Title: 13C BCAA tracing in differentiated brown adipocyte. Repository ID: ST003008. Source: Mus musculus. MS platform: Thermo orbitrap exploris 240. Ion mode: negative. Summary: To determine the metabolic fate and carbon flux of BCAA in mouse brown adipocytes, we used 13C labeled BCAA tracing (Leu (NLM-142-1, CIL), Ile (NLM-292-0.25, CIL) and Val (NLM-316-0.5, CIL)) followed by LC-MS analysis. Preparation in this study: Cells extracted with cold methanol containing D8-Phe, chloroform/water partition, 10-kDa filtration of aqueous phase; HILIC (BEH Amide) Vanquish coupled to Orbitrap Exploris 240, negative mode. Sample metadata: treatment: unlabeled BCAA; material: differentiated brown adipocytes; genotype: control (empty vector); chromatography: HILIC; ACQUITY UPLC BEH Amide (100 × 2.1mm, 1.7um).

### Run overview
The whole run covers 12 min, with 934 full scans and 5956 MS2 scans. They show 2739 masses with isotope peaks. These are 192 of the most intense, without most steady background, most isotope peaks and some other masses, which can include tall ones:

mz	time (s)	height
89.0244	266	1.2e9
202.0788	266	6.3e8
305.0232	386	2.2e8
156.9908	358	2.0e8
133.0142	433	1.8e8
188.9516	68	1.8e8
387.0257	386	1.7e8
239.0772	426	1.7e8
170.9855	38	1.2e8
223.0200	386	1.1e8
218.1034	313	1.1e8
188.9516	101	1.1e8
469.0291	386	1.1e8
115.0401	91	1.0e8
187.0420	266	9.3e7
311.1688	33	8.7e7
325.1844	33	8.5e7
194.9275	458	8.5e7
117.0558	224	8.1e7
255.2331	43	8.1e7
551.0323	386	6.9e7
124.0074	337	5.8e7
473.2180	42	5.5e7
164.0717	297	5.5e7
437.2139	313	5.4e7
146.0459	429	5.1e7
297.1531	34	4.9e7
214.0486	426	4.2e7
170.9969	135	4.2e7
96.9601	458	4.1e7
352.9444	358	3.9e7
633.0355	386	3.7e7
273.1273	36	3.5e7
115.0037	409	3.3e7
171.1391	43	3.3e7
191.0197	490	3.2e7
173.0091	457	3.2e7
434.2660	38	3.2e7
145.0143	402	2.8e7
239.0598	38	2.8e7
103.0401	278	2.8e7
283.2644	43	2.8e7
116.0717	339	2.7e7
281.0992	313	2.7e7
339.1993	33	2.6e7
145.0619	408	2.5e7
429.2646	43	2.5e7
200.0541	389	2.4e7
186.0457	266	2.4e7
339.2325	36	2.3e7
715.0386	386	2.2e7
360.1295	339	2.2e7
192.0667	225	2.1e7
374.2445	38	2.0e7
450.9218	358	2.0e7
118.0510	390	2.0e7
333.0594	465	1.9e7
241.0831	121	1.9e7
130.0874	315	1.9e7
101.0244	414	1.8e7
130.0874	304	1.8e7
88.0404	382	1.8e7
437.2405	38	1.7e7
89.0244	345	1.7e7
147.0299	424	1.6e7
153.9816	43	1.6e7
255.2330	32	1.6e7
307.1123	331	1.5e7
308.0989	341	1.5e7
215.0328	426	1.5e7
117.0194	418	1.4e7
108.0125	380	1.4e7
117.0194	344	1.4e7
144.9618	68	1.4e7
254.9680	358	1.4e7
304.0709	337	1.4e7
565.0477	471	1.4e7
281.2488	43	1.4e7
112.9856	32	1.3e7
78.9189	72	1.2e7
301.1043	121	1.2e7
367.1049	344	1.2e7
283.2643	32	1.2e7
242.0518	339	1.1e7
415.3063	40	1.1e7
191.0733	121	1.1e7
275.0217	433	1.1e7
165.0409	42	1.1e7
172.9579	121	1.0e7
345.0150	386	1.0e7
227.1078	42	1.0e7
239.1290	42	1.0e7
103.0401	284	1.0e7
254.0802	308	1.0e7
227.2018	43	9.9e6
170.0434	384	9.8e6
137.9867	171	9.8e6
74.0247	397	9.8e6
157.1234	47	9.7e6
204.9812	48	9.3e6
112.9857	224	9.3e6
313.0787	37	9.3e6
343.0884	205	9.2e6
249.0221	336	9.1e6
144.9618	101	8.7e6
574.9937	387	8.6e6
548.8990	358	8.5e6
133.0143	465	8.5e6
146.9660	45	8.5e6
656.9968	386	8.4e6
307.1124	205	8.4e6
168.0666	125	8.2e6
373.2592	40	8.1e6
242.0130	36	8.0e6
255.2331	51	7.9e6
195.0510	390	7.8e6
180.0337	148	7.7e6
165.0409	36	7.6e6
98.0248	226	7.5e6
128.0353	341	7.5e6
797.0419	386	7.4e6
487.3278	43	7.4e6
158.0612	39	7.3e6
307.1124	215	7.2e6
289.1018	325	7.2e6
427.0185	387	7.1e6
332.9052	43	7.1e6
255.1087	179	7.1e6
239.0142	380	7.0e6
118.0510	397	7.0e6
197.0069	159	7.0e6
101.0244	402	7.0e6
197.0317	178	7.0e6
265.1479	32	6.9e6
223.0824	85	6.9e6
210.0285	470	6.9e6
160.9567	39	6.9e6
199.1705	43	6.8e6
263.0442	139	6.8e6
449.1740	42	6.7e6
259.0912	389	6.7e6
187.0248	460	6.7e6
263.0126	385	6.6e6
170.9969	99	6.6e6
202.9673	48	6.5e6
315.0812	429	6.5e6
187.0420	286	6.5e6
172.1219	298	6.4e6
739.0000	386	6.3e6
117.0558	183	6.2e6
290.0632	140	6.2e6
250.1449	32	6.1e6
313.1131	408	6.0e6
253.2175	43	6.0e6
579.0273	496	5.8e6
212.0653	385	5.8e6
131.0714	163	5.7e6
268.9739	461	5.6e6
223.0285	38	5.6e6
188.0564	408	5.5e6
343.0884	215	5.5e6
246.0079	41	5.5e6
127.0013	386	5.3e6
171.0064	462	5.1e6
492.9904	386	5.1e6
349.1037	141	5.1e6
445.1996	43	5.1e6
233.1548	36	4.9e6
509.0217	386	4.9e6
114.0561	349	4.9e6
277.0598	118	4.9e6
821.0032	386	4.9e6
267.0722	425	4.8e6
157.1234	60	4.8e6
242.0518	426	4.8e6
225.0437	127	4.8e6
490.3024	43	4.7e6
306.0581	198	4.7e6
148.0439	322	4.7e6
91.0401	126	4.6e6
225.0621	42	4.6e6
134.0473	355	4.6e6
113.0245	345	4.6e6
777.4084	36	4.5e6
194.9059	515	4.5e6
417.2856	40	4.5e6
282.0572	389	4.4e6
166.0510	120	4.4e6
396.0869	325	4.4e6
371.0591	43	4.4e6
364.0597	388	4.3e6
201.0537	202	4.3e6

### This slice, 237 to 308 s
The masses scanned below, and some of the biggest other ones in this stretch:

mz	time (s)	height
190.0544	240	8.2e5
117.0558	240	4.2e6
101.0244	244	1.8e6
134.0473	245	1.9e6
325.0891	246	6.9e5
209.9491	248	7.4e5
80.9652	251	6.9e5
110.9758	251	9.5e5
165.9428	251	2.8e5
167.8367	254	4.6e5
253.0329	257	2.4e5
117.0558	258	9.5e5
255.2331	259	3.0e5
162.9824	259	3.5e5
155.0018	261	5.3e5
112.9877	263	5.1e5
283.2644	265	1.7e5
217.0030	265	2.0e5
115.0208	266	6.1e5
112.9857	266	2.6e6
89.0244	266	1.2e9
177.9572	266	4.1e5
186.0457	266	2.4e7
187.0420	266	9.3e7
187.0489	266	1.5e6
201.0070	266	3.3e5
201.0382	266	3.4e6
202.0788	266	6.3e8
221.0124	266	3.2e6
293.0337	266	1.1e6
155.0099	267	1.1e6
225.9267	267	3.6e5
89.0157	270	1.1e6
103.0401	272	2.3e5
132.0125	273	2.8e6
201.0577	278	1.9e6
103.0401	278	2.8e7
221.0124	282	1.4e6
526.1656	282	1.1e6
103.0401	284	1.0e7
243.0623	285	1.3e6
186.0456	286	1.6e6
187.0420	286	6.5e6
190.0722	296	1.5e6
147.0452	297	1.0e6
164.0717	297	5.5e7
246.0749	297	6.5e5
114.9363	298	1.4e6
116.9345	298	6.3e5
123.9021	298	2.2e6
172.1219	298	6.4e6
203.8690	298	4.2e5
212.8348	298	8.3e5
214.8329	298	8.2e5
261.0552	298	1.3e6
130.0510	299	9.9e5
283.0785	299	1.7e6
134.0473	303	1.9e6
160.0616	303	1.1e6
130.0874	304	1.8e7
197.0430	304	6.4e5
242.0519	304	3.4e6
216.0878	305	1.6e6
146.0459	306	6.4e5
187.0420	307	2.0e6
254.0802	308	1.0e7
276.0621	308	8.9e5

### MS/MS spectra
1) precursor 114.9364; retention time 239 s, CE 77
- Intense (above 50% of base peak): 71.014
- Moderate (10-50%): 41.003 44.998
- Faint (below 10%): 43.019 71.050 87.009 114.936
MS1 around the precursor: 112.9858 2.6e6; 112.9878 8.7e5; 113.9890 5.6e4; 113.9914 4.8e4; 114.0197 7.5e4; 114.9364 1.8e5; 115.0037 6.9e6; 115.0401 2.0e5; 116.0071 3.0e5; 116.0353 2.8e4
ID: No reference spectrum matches. No confident formula. The spectrum may be mixed.

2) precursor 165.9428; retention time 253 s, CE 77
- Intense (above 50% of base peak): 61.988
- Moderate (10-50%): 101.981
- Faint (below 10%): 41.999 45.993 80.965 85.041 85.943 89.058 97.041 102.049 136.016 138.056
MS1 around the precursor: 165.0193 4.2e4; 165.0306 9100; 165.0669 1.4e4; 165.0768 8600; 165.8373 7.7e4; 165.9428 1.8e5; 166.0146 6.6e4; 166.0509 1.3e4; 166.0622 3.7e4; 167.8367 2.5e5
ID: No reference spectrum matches. No confident formula. The spectrum may be mixed.

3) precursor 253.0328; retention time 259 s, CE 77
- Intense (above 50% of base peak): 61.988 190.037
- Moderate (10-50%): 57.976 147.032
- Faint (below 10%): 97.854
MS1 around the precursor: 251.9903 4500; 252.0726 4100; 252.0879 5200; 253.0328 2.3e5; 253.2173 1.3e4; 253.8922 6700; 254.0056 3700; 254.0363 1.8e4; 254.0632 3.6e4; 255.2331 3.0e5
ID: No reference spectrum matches. Formula candidates: C7H13N2O4S2-, score 0.25.

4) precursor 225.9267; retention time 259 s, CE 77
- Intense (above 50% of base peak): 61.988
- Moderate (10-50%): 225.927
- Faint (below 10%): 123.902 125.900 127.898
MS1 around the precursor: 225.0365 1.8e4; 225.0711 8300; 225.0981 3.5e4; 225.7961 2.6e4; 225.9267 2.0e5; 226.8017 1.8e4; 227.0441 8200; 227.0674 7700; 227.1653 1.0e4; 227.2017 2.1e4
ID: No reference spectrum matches. Formula candidates: C3H2BrFN3O3-, score 1.00.

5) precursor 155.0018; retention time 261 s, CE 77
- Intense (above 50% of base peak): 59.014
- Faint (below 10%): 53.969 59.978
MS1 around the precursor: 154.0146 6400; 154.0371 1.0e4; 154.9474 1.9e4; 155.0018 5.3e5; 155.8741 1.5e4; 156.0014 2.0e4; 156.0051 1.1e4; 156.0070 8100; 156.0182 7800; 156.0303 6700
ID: Tentative composition C3H7O5S-. A better scan would help confirm this. Confidence 0.72.
Peak assignments: 59.014 C2H3O2- (loss of CH4O3S)

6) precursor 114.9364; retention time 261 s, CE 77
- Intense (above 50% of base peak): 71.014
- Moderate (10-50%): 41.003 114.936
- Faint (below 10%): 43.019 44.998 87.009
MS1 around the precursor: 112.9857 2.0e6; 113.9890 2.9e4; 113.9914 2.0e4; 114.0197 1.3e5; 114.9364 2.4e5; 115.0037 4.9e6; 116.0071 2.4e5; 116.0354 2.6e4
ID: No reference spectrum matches. No confident formula. The spectrum may be mixed.

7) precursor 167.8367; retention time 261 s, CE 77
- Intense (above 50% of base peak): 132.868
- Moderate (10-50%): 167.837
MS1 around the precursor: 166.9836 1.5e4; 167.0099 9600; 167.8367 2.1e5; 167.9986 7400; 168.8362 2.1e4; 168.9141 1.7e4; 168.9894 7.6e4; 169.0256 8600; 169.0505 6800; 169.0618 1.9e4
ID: Likely inorganic or metal-containing ion. Confidence 0.65.

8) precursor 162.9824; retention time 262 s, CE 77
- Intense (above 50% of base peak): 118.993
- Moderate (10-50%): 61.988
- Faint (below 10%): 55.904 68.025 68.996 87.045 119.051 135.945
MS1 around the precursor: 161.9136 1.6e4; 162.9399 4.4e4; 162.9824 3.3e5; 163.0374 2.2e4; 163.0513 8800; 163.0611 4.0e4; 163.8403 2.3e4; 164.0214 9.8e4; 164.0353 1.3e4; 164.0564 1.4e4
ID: Tentative composition C3F5O2-. Confidence 0.87.
Peak assignments: 118.993 C2F5- (loss of CO2)

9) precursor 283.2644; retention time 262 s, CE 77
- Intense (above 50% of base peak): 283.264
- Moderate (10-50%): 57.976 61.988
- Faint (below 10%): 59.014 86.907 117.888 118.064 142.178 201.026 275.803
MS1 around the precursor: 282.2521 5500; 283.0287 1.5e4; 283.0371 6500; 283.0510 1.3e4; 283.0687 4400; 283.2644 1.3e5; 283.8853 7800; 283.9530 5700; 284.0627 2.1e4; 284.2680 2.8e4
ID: Tentative composition C18H35O2-.

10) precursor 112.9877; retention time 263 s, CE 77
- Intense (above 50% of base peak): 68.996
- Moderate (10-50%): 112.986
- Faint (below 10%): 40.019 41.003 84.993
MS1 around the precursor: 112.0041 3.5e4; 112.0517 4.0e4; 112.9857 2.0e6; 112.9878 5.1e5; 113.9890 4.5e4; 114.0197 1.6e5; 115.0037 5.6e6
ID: Likely formula C4H2O4 ([M-H]-, ion C4HO4-).

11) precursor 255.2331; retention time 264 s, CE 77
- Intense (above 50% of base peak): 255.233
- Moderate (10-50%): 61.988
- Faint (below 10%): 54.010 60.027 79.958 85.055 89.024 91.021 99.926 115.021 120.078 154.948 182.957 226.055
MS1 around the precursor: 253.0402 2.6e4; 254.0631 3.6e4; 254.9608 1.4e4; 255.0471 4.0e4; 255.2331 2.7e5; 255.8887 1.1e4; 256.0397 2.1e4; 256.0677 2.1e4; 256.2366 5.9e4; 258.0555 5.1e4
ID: Ion formula C16H31O2-; adduct and structure open. A better scan would help confirm this.

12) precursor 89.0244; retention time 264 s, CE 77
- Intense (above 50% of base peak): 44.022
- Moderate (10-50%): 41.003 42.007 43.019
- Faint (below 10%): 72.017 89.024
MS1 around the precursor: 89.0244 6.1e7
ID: Ion formula C3H5O3-; adduct and structure open. Some main peaks are unassigned, so the spectrum may be mixed.

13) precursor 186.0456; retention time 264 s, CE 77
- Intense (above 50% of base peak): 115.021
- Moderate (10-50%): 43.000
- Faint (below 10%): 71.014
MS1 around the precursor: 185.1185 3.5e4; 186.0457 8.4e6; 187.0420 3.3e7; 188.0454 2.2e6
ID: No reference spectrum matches. No confident formula.

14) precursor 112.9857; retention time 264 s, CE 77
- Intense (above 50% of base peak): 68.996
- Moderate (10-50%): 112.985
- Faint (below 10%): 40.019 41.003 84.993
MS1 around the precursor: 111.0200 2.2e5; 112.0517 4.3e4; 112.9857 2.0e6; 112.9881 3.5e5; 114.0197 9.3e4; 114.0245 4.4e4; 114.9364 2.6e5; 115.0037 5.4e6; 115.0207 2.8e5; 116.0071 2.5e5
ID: Likely Trifluoroacetic acid, O=C(O)C(F)(F)F (C2HF3O2, [M-H]-). Confidence 0.78. Likely class: Carboxylic acids and derivatives. A better scan would help confirm this.
Peak assignments: 112.985 C2F3O2- precursor | 68.996 CF3- (loss of CO2)
Chance of each structure for C2HF3O2 [M-H]-: Trifluoroacetic acid, O=C(O)C(F)(F)F: 78% | not listed: 22%

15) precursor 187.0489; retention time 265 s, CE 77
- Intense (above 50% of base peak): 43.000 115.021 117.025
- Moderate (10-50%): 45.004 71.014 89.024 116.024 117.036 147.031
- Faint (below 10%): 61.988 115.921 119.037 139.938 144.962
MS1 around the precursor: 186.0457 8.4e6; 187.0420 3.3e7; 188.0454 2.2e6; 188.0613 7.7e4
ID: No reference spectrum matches. No confident formula. Small ions: 71.014 C3H3O2-. The spectrum may be mixed.

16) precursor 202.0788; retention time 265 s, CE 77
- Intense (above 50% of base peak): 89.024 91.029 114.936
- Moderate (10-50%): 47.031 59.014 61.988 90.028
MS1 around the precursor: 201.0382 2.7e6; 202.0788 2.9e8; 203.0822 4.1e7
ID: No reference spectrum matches. No confident formula.

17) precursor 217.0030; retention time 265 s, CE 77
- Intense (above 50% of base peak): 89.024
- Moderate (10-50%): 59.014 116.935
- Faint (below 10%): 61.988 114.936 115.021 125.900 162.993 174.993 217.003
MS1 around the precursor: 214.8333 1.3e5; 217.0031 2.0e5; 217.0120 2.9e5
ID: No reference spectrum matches. Formula candidates: C4H11O6P2-, score 0.36. Small ions: 89.024 C3H5O3-, 59.014 C2H3O2-. The spectrum may be mixed.

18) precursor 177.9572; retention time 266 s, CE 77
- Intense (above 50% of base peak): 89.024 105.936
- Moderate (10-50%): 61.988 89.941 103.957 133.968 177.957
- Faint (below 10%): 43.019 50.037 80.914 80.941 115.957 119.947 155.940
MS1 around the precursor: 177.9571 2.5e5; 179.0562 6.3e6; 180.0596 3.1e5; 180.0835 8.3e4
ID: Likely inorganic or metal-containing ion. Confidence 0.80.

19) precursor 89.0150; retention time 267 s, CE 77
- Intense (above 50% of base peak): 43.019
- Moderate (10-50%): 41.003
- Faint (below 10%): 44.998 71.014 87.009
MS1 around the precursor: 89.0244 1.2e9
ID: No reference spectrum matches. No confident formula. The spectrum may be mixed.

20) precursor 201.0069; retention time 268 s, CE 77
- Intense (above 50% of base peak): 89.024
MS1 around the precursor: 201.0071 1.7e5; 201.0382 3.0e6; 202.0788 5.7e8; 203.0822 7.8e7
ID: Tentative composition C4H9O7S-. This ion alone may not settle the call. Confidence 0.70. The spectrum may be mixed.
Peak assignments: 89.024 C3H5O3- (loss of CH4O4S)

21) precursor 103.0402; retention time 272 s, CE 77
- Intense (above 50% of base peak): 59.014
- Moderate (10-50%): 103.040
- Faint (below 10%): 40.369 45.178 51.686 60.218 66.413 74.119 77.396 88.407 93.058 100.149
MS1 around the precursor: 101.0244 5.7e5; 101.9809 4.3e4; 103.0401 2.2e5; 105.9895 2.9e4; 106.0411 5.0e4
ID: Ion formula C4H7O3-; adduct and structure open. A better scan would help confirm this. Confidence 0.98.
Peak assignments: 103.040 C4H7O3- precursor | 59.014 C2H3O2- (loss of C2H4O)

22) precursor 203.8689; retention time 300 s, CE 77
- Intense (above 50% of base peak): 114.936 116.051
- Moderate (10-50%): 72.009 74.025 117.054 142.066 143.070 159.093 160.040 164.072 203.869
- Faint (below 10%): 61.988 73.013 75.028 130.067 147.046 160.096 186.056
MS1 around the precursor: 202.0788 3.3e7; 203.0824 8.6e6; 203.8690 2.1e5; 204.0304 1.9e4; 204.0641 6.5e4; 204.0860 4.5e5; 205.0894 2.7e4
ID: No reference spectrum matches. No confident formula. The spectrum may be mixed.

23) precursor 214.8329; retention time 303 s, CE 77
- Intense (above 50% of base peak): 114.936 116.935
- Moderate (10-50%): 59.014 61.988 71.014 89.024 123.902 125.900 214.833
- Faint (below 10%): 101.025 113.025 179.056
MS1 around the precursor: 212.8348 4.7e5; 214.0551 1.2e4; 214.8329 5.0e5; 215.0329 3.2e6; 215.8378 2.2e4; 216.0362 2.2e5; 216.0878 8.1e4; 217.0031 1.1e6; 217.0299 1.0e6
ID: Likely inorganic or metal-containing ion. Confidence 0.80. The spectrum may be mixed.

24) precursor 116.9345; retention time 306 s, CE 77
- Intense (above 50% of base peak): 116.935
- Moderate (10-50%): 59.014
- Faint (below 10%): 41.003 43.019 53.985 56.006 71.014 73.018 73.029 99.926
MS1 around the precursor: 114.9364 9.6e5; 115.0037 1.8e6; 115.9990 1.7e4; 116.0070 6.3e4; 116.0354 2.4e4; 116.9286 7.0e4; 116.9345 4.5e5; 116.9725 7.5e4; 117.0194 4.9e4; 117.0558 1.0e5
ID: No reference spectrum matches. No confident formula.

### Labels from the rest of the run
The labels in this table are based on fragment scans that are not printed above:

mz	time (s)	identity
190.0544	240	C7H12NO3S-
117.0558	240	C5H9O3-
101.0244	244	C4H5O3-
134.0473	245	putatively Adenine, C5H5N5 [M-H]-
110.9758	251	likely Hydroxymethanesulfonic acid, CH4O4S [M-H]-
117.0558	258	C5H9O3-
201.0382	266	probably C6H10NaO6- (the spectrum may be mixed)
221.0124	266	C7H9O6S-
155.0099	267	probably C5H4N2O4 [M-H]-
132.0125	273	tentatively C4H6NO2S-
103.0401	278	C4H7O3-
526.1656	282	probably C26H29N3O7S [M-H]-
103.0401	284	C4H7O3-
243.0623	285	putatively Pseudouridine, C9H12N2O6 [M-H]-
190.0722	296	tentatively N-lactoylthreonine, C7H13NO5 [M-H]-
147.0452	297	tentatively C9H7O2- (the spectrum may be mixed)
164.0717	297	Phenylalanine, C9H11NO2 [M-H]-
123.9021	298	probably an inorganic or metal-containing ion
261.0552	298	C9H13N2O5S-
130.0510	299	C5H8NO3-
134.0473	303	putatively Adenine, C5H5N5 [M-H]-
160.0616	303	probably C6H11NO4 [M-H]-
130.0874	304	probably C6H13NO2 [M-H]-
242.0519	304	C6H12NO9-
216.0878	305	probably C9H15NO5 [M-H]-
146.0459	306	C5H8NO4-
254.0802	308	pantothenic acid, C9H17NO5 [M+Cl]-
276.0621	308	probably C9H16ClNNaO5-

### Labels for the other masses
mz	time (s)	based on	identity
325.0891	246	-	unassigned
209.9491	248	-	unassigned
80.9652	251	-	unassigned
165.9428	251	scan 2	unassigned
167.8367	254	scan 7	probably an inorganic or metal-containing ion
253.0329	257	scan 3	unassigned
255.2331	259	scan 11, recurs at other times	probably C16H31O2- (perhaps background, or a peak's tail)
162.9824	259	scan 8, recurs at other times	tentatively C3F5O2- (perhaps background, or a peak's tail)
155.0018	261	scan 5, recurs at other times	tentatively C3H7O5S- (perhaps background, or a peak's tail)
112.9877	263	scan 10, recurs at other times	probably C4H2O4 [M-H]- (perhaps background, or a peak's tail)
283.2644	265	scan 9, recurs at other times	tentatively C18H35O2- (perhaps background, or a peak's tail)
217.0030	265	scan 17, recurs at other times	unassigned (perhaps background, or a peak's tail)
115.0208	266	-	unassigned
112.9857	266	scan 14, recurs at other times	likely Trifluoroacetic acid, C2HF3O2 [M-H]-, usually a lab contaminant (perhaps background, or a peak's tail)
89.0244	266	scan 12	probably C3H5O3- (the spectrum may be mixed)
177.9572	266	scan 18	probably an inorganic or metal-containing ion
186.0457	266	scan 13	unassigned
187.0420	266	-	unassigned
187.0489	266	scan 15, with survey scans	probably an isotope peak of 186.0457
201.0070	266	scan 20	tentatively C4H9O7S- (the spectrum may be mixed)
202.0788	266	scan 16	unassigned
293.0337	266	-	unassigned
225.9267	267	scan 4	unassigned
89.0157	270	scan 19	unassigned
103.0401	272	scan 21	probably C4H7O3-
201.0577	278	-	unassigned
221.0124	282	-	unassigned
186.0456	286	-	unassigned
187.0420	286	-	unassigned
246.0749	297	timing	probably [M-H+CH3COONa]- of the molecule that gives 164.0717 (Phenylalanine)
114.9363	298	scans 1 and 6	unassigned
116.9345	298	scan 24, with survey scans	probably an isotope peak of 114.9363
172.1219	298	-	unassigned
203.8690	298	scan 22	unassigned
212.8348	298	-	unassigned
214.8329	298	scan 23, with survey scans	probably an isotope peak of 212.8348
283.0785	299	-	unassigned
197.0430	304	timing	probably [M+NO3]- of the molecule that gives 134.0473 (putatively Adenine)
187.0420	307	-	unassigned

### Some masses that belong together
- At 297 s, 2 masses probably come from one molecule, Phenylalanine (C9H11NO2): 164.0717 [M-H]- and 246.0749 [M-H+CH3COONa]-.
- At 303 s, 2 masses probably come from one molecule, putatively Adenine (C5H5N5): 134.0473 [M-H]- and 197.0430 [M+NO3]-.